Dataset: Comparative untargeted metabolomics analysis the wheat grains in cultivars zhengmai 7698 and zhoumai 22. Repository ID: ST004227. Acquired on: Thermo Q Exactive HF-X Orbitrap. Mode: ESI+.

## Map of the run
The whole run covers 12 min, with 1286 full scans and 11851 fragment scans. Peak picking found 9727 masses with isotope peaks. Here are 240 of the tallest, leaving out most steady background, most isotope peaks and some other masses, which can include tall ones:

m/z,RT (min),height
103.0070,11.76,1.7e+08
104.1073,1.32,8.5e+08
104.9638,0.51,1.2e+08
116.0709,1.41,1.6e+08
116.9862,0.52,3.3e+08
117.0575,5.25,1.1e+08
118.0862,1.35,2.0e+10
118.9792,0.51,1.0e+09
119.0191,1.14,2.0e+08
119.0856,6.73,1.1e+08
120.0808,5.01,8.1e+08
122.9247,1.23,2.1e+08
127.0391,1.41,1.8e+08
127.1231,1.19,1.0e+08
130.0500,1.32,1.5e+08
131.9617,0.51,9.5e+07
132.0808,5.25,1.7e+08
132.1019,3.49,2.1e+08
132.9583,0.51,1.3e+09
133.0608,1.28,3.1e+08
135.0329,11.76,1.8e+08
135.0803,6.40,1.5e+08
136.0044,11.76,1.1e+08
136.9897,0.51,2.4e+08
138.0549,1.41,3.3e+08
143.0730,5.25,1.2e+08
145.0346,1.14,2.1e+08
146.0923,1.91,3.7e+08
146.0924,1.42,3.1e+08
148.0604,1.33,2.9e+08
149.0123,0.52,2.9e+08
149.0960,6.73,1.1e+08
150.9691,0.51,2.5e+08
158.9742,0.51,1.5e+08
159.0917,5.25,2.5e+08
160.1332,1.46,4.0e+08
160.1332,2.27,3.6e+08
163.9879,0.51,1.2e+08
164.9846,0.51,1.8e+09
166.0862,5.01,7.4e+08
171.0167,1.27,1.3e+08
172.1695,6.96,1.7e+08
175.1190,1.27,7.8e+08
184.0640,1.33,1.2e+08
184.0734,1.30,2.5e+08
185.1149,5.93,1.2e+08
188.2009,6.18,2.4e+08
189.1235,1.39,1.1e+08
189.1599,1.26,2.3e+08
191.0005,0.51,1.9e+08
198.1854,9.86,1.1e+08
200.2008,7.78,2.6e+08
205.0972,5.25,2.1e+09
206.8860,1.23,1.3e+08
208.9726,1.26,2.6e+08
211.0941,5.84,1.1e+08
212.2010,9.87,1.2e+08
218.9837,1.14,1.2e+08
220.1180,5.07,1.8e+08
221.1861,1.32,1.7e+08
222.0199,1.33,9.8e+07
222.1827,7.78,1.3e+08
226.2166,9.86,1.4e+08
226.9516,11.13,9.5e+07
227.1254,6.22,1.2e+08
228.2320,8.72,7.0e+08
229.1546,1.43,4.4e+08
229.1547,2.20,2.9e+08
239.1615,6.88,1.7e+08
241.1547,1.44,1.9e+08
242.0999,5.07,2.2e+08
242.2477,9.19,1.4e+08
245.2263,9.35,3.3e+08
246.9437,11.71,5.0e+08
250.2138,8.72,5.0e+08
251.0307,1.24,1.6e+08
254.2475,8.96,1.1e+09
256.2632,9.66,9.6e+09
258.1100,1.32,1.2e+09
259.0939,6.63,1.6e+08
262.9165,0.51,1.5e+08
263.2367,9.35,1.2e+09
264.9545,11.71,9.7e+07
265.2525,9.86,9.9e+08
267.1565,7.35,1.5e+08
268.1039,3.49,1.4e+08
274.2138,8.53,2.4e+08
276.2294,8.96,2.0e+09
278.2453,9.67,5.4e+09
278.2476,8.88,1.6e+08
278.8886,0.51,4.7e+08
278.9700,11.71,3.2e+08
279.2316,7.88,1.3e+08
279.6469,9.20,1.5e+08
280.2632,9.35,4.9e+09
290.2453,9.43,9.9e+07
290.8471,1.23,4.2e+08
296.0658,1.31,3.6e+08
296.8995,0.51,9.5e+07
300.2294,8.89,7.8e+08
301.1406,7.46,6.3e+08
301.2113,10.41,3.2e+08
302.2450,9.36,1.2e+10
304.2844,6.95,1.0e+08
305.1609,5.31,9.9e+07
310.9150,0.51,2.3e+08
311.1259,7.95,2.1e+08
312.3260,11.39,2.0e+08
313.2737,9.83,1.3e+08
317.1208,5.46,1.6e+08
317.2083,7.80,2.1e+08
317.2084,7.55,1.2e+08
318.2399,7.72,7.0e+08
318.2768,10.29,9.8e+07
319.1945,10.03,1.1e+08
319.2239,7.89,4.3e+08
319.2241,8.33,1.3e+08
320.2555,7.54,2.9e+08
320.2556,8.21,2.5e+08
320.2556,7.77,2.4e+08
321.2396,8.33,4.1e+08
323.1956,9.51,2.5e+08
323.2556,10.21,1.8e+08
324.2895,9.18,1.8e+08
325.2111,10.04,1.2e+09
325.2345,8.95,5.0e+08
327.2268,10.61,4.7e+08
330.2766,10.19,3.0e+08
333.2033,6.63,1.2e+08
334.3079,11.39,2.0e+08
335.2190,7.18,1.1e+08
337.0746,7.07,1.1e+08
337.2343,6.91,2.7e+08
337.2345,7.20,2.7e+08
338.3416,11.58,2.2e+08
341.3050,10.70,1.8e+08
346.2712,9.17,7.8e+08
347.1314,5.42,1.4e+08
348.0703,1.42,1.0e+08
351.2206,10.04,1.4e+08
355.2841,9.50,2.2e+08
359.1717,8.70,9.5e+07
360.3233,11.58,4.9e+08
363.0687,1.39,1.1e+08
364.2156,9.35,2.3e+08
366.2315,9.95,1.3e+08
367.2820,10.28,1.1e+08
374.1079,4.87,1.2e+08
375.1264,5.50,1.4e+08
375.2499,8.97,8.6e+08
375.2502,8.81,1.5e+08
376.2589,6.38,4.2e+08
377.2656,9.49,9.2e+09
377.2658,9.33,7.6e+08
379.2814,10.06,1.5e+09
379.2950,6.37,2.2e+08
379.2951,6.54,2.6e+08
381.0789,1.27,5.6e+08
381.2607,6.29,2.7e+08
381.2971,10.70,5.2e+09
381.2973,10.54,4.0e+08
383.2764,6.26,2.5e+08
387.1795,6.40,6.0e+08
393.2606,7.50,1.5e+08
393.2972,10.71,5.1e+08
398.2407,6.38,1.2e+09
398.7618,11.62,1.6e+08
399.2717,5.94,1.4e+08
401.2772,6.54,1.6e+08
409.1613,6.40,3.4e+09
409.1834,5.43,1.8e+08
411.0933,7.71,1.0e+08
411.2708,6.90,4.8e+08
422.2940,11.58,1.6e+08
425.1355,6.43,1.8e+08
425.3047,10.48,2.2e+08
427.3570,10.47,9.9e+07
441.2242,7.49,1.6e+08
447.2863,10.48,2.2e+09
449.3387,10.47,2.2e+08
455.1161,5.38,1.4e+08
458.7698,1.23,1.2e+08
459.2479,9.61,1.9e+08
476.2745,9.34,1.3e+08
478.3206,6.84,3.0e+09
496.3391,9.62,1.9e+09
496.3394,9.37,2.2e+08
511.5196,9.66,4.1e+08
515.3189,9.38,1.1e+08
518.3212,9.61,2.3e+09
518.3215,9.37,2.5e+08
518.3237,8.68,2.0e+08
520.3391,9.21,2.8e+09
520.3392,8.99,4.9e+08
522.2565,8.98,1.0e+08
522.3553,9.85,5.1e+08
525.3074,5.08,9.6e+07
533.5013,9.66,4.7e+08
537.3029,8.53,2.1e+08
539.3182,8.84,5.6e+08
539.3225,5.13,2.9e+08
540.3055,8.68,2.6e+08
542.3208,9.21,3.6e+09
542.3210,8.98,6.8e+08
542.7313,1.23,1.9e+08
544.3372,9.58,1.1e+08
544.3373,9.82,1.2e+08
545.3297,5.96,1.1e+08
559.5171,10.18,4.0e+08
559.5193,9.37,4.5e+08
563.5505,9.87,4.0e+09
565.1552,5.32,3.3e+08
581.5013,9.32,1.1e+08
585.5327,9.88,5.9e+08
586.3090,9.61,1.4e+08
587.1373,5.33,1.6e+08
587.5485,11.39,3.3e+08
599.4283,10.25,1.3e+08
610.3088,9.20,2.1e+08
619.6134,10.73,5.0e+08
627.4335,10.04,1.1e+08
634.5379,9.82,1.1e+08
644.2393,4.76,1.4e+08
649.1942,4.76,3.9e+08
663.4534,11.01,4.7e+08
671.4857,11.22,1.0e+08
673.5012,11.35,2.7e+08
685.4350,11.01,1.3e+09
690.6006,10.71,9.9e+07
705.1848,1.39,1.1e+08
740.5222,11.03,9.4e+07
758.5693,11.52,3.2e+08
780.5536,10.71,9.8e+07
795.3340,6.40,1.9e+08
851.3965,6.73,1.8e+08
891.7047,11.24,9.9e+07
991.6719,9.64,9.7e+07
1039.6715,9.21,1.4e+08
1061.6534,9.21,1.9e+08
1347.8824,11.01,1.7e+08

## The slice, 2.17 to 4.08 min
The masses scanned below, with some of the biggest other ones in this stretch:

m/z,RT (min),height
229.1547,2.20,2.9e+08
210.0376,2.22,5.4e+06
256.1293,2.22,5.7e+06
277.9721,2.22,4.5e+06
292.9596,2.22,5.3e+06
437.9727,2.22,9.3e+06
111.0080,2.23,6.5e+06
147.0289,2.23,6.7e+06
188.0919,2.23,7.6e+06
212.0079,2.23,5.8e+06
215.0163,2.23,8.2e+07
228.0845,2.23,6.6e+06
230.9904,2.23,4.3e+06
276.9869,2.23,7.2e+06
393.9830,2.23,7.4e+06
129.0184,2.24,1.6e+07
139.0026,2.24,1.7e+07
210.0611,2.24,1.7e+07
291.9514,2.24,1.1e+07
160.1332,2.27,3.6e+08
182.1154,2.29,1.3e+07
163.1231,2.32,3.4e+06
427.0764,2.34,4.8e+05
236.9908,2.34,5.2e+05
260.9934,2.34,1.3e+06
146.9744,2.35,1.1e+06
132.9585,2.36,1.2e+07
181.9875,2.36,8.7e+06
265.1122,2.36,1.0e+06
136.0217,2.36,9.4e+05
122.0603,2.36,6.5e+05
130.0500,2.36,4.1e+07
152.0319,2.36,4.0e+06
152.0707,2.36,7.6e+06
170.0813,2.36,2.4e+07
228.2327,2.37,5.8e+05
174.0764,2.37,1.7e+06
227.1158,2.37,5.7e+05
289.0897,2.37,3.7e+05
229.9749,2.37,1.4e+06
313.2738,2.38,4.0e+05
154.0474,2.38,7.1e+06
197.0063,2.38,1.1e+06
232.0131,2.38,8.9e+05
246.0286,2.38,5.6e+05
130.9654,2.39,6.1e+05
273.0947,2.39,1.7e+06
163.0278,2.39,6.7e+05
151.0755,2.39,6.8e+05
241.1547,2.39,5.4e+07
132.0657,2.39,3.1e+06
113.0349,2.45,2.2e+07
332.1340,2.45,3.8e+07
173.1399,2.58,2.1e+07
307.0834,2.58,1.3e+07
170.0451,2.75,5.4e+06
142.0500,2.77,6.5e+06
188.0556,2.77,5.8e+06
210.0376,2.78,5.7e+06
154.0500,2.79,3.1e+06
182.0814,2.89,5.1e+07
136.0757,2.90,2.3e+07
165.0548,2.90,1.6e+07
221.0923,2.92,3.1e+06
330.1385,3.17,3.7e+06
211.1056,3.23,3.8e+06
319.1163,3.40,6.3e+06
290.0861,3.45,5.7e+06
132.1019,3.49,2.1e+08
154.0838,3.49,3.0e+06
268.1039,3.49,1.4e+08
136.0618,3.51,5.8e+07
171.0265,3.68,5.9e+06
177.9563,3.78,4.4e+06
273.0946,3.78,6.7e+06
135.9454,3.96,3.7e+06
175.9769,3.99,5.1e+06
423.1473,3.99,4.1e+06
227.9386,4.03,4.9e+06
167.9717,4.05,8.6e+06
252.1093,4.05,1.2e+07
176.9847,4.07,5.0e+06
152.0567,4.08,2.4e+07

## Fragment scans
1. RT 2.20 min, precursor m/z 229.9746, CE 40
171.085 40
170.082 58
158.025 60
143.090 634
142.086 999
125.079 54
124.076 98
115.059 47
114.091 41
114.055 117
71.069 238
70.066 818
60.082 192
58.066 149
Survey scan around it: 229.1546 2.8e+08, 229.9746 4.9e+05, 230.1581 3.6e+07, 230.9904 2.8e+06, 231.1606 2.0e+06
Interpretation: Unassigned. The spectrum may be mixed.

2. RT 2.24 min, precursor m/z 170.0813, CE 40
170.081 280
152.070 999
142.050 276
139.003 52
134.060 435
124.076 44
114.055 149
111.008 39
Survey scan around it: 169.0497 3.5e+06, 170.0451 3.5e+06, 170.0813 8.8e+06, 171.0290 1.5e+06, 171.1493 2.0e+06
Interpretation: Likely pyridoxine, Cc1ncc(CO)c(CO)c1O (C8H11NO3, [M+H]+). Estimated probability 0.86. Class: Pyridines and derivatives.
Assigned peaks: 170.081: C8H12NO3+ precursor; 152.070: C8H10NO2+ loss of H2O; 142.050: C6H8NO3+ loss of C2H4; 134.060: C8H8NO+ loss of 2 H2O; 124.076: C7H10NO+ loss of CH2O2; 114.055: C5H8NO2+ loss of C3H4O
Possible structures for C8H11NO3 [M+H]+ (probability): pyridoxine, Cc1ncc(CO)c(CO)c1O, p=0.86; not listed, p=0.14

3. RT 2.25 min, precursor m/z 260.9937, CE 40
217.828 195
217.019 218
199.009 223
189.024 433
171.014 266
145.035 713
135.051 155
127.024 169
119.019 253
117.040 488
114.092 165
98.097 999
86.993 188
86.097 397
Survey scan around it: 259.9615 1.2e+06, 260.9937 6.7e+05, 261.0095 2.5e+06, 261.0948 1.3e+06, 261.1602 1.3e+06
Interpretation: Reads as inorganic or metal-containing ion. A better scan would help confirm this. Estimated probability 0.78. The spectrum may be mixed.

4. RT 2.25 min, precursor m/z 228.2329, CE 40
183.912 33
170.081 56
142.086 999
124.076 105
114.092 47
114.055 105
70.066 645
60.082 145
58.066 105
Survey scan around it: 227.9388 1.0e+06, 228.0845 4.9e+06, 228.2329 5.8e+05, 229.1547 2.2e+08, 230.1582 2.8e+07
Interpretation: Fragments with one fitting formula: 70.066 C4H8N+, 60.082 C3H10N+, 58.066 C3H8N+. Possible markers: 70.066 (proline immonium). The spectrum may be mixed.

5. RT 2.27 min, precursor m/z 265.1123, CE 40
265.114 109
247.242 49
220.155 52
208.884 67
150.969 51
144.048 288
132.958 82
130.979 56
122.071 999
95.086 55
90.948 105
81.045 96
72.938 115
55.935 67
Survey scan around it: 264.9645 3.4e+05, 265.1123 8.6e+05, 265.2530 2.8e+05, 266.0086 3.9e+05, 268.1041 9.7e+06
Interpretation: Best ion formula, uncertain: C12H17N4OS+. Estimated probability 0.89. Class: Diazines. The spectrum may be mixed.
Assigned peaks: 265.114: C12H17N4OS+ precursor; 144.048: C6H10NOS+ loss of C6H7N3; 122.071: C6H8N3+ loss of C6H9NOS; 95.086: C7H11+ loss of C5H6N4OS; 81.045: C4H5N2+ loss of C8H12N2OS

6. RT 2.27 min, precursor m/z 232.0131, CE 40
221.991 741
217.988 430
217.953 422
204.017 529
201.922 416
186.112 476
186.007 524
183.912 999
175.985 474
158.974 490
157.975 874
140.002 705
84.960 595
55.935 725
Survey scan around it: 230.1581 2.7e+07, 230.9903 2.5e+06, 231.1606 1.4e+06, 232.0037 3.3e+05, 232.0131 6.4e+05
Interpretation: Reads as inorganic or metal-containing ion. Estimated probability 0.80. The spectrum may be mixed.

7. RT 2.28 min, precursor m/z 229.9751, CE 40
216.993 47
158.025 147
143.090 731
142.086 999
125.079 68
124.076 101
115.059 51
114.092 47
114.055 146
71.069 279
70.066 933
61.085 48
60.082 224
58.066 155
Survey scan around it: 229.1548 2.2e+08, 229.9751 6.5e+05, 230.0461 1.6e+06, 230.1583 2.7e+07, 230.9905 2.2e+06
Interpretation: Unknown. The spectrum may be mixed.

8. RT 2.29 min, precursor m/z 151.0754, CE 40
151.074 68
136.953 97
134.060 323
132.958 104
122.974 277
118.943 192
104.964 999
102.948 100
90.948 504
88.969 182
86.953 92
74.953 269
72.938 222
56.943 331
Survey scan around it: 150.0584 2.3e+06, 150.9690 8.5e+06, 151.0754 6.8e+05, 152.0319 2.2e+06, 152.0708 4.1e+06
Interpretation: Reads as inorganic or metal-containing ion. Estimated probability 0.80. The spectrum may be mixed.

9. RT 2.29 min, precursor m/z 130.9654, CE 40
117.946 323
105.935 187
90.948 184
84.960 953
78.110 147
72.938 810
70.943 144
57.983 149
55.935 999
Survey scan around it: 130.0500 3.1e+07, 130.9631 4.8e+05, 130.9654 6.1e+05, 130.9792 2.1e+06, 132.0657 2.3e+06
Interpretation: Reads as inorganic or metal-containing ion. Estimated probability 0.80. The spectrum may be mixed.

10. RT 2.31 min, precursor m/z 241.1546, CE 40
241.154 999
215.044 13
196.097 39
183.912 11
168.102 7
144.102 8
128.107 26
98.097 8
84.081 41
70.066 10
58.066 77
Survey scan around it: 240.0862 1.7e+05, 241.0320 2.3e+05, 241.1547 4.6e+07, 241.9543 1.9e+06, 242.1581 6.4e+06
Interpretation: The ion is C12H21N2O3+. Estimated probability 1.00.
Assigned peaks: 241.154: C12H21N2O3+ precursor; 196.097: C10H14NO3+ loss of C2H7N; 168.102: C9H14NO2+ loss of C3H7NO; 144.102: C7H14NO2+ loss of C5H7NO; 128.107: C7H14NO+ loss of C5H7NO2; 98.097: C6H12N+ loss of C6H9NO3; 84.081: C5H10N+ loss of C7H11NO3; 70.066: C4H8N+ loss of C8H13NO3; 58.066: C3H8N+ loss of C9H13NO3

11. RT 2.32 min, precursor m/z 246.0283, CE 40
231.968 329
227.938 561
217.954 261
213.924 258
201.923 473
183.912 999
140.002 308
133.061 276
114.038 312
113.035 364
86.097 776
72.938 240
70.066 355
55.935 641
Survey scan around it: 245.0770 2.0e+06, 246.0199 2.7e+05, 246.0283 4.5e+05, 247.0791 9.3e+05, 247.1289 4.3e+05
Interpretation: Reads as inorganic or metal-containing ion. Estimated probability 0.80. The spectrum may be mixed.

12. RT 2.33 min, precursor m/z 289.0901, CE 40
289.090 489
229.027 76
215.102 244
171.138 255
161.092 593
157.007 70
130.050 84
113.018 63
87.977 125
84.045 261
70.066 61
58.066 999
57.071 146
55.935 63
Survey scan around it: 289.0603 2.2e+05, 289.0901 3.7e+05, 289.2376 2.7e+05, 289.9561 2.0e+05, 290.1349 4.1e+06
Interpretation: Fragments with one fitting formula: 130.050 C5H8NO3+, 84.045 C4H6NO+, 70.066 C4H8N+, 58.066 C3H8N+, 57.071 C4H9+. Possible markers: 84.045 (glutamate or glutamine fragment). The spectrum may be mixed.

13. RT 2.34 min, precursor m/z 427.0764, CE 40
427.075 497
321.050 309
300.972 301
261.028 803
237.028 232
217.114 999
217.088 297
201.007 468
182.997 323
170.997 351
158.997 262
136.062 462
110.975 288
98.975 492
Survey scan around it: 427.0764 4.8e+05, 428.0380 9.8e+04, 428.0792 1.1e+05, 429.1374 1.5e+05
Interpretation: Not annotated.

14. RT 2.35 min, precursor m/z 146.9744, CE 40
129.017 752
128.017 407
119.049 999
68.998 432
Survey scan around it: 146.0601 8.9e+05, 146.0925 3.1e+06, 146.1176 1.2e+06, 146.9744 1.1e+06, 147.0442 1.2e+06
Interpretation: Reads as inorganic or metal-containing ion. A better scan would help confirm this. Estimated probability 0.78. The spectrum may be mixed.

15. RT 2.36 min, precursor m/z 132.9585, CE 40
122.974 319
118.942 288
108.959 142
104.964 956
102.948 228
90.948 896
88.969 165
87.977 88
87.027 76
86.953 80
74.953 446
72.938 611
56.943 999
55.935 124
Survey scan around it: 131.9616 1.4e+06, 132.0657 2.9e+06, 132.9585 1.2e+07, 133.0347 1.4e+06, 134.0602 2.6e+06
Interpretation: Reads as inorganic or metal-containing ion. Estimated probability 0.80.

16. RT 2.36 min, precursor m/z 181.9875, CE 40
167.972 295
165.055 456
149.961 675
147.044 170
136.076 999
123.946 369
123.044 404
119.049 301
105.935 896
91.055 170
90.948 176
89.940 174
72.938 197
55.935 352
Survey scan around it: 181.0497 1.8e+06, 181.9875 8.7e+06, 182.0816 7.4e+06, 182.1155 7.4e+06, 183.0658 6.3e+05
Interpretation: Reads as inorganic or metal-containing ion. Estimated probability 0.80. The spectrum may be mixed.

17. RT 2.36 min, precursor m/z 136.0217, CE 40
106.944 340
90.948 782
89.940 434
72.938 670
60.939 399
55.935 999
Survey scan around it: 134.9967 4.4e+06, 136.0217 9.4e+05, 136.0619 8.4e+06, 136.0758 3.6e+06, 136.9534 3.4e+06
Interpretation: Reads as inorganic or metal-containing ion. Estimated probability 0.80. The spectrum may be mixed.

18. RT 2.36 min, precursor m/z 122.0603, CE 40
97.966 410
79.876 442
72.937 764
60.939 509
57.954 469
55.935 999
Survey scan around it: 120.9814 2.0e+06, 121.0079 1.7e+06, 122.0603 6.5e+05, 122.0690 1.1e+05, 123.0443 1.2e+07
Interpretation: The ion is C7H8NO+. A better scan would help confirm this. Much of the strong signal is not assigned to this ion. The spectrum may be mixed.

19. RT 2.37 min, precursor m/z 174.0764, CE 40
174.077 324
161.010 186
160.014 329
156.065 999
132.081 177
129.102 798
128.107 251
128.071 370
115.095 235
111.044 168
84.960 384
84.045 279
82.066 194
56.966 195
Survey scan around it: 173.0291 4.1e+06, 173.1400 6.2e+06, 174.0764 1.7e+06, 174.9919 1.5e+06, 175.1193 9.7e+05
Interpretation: Best ion formula, uncertain: C7H12NO4+. This ion alone may not settle the call. The spectrum may be mixed.

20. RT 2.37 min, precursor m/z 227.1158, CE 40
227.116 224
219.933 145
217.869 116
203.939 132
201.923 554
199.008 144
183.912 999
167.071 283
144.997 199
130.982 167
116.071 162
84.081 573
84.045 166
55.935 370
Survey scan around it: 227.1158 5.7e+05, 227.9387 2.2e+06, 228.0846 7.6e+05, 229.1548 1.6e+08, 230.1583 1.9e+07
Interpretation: The ion is C12H16N2NaO+. This ion alone may not settle the call. Much of the strong signal is not assigned to this ion. The spectrum may be mixed.

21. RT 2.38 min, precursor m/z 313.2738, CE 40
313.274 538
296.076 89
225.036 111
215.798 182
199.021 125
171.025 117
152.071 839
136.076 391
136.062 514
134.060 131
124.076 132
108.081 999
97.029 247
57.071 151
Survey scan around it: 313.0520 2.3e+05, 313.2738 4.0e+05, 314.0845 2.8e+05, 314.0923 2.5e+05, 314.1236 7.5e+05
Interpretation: Fragments with one fitting formula: 108.081 C7H10N+, 97.029 C5H5O2+, 57.071 C4H9+.

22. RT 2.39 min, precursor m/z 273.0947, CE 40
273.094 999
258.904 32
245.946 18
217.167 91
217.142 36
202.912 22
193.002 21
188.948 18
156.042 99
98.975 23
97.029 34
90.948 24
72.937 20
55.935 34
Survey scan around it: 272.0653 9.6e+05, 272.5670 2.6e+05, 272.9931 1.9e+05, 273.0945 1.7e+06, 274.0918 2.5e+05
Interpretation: Reads as inorganic or metal-containing ion. A better scan would help confirm this. Estimated probability 0.78.

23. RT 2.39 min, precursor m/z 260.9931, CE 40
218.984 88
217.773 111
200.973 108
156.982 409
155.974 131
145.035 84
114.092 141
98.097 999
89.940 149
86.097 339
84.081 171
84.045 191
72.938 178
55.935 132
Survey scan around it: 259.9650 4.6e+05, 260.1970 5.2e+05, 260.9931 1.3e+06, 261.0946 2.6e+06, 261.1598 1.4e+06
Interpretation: Reads as inorganic or metal-containing ion. Estimated probability 0.80. The spectrum may be mixed.

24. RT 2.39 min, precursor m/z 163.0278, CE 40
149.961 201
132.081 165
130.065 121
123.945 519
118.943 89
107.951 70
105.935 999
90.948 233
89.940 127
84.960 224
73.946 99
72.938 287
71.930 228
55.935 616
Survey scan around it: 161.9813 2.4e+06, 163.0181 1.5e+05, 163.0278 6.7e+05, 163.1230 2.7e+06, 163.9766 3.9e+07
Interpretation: Reads as inorganic or metal-containing ion. Estimated probability 0.80. The spectrum may be mixed.

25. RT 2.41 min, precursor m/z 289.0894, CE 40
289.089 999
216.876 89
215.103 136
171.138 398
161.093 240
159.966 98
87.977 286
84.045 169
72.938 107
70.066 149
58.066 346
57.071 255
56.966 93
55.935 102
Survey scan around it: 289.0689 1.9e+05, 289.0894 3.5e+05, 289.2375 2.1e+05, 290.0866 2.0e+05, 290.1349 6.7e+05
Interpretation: Fragments with one fitting formula: 84.045 C4H6NO+, 70.066 C4H8N+, 58.066 C3H8N+, 57.071 C4H9+. Possible markers: 84.045 (glutamate or glutamine fragment), 70.066 (proline immonium). The spectrum may be mixed.

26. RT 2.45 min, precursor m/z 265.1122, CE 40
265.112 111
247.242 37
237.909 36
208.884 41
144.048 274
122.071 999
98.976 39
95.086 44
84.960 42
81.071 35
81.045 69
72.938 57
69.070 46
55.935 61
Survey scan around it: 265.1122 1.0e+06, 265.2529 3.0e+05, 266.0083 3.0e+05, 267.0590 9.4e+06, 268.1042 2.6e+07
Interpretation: The ion is C12H17N4OS+. Estimated probability 1.00. Class: Diazines.
Assigned peaks: 265.112: C12H17N4OS+ precursor; 144.048: C6H10NOS+ loss of C6H7N3; 122.071: C6H8N3+ loss of C6H9NOS; 95.086: C7H11+ loss of C5H6N4OS; 81.045: C4H5N2+ loss of C8H12N2OS; 69.070: C5H9+ loss of C7H8N4OS

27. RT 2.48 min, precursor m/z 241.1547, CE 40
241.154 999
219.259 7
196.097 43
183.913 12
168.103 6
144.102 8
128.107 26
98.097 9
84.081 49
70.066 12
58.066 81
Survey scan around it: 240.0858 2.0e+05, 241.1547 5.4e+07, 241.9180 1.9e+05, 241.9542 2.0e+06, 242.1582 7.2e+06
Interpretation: The ion is C12H21N2O3+. Estimated probability 1.00. Class: Carboxylic acids and derivatives.
Assigned peaks: 241.154: C12H21N2O3+ precursor; 196.097: C10H14NO3+ loss of C2H7N; 168.103: C9H14NO2+ loss of C3H7NO; 144.102: C7H14NO2+ loss of C5H7NO; 128.107: C7H14NO+ loss of C5H7NO2; 98.097: C6H12N+ loss of C6H9NO3; 84.081: C5H10N+ loss of C7H11NO3; 70.066: C4H8N+ loss of C8H13NO3; 58.066: C3H8N+ loss of C9H13NO3

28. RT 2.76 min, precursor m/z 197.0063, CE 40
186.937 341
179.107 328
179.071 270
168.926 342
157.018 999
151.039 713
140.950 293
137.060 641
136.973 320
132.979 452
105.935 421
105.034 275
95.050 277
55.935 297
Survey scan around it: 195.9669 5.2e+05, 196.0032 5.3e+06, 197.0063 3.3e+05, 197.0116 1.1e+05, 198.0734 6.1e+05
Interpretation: Not annotated. The spectrum may be mixed.

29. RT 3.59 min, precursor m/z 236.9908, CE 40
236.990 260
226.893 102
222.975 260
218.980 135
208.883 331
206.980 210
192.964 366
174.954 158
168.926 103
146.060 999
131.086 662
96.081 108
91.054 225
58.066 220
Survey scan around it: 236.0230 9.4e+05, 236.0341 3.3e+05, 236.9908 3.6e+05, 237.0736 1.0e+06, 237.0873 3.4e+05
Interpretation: No annotation. The spectrum may be mixed.

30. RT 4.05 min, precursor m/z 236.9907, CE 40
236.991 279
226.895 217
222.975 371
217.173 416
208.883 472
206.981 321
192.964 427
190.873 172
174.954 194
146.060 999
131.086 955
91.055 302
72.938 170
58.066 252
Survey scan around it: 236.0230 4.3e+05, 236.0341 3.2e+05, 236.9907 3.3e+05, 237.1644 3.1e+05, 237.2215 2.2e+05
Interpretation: Losses from the precursor: CH2O to 206.981. The spectrum may be mixed.

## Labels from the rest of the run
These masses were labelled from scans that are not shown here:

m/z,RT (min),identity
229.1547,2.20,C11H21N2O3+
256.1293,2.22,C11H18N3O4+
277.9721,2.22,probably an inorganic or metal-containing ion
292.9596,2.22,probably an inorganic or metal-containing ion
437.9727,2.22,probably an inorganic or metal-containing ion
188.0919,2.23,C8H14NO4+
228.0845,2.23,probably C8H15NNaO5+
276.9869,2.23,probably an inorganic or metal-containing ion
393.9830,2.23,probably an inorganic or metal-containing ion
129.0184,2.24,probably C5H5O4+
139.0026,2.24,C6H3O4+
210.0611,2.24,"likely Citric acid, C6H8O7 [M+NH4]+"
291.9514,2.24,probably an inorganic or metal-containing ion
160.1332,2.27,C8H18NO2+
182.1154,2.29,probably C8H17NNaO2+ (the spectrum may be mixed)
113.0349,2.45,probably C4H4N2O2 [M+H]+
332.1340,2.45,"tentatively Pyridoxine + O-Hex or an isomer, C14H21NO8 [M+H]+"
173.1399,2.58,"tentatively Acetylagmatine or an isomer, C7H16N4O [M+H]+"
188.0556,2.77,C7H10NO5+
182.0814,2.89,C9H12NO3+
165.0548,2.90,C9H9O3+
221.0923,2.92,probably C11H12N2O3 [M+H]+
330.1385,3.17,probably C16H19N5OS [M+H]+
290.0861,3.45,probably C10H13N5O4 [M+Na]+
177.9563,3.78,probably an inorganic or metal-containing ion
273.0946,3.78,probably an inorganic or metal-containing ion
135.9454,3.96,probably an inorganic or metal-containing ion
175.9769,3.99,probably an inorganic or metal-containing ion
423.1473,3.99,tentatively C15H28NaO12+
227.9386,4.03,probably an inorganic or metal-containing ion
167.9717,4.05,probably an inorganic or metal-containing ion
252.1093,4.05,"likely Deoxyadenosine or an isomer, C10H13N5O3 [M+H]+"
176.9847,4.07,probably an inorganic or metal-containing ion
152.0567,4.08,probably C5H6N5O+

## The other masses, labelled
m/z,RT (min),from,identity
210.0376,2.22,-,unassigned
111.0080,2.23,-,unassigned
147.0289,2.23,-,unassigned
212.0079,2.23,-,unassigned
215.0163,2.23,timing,probably [M+Na]+ of the molecule that gives 210.0611 (likely Citric acid)
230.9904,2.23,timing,probably [M+K]+ of the molecule that gives 210.0611 (likely Citric acid)
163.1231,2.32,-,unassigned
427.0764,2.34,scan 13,unassigned
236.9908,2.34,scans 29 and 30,unassigned
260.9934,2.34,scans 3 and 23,probably an inorganic or metal-containing ion
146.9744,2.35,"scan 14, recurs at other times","probably an inorganic or metal-containing ion (perhaps background, or a peak's tail)"
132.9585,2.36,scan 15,probably an inorganic or metal-containing ion
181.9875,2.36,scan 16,probably an inorganic or metal-containing ion
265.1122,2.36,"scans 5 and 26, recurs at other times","tentatively C12H17N4OS+ (the spectrum may be mixed) (perhaps background, or a peak's tail)"
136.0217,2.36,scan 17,probably an inorganic or metal-containing ion
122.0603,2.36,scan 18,probably C7H8NO+ (the spectrum may be mixed)
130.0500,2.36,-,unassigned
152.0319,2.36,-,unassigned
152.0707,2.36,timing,probably [M+H-H2O]+ of the molecule that gives 170.0813 (likely pyridoxine)
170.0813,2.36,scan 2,"likely pyridoxine, C8H11NO3 [M+H]+"
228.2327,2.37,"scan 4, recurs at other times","unassigned (perhaps background, or a peak's tail)"
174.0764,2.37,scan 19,tentatively C7H12NO4+ (the spectrum may be mixed)
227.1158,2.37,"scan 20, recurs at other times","probably C12H16N2NaO+ (the spectrum may be mixed) (perhaps background, or a peak's tail)"
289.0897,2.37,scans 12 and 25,unassigned
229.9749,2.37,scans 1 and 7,unassigned
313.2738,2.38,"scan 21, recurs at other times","unassigned (perhaps background, or a peak's tail)"
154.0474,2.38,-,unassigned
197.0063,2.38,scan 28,unassigned
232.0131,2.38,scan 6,probably an inorganic or metal-containing ion
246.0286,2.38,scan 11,probably an inorganic or metal-containing ion
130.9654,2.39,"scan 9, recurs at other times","probably an inorganic or metal-containing ion (perhaps background, or a peak's tail)"
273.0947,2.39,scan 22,probably an inorganic or metal-containing ion
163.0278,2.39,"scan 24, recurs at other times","probably an inorganic or metal-containing ion (perhaps background, or a peak's tail)"
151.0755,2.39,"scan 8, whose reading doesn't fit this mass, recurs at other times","unassigned (perhaps background, or a peak's tail)"
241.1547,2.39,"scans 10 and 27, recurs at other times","C12H21N2O3+ (perhaps background, or a peak's tail)"
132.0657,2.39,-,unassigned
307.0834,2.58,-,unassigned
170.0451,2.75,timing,probably [M+H-H2O]+ of the molecule that gives 188.0556 (C7H9NO5)
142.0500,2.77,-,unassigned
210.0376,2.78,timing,probably [M+Na]+ of the molecule that gives 188.0556 (C7H9NO5)
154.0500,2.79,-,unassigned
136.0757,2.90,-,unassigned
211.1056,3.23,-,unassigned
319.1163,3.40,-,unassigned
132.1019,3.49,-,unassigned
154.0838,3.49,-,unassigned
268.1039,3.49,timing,probably [M+H]+ of the molecule that gives 290.0861 (C10H13N5O4)
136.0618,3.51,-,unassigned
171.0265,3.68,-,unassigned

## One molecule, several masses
- At 2.24 min, 3 masses probably come from one molecule, likely Citric acid (C6H8O7): 210.0611 [M+NH4]+, 215.0163 [M+Na]+ and 230.9904 [M+K]+.
- At 2.36 min, 2 masses probably come from one molecule, likely pyridoxine (C8H11NO3): 170.0813 [M+H]+ and 152.0707 [M+H-H2O]+.
- At 2.77 min, 3 masses probably come from one molecule, C7H9NO5: 188.0556 [M+H]+, 210.0376 [M+Na]+ and 170.0451 [M+H-H2O]+.
- At 3.45 min, 2 masses probably come from one molecule, C10H13N5O4: 290.0861 [M+Na]+ and 268.1039 [M+H]+.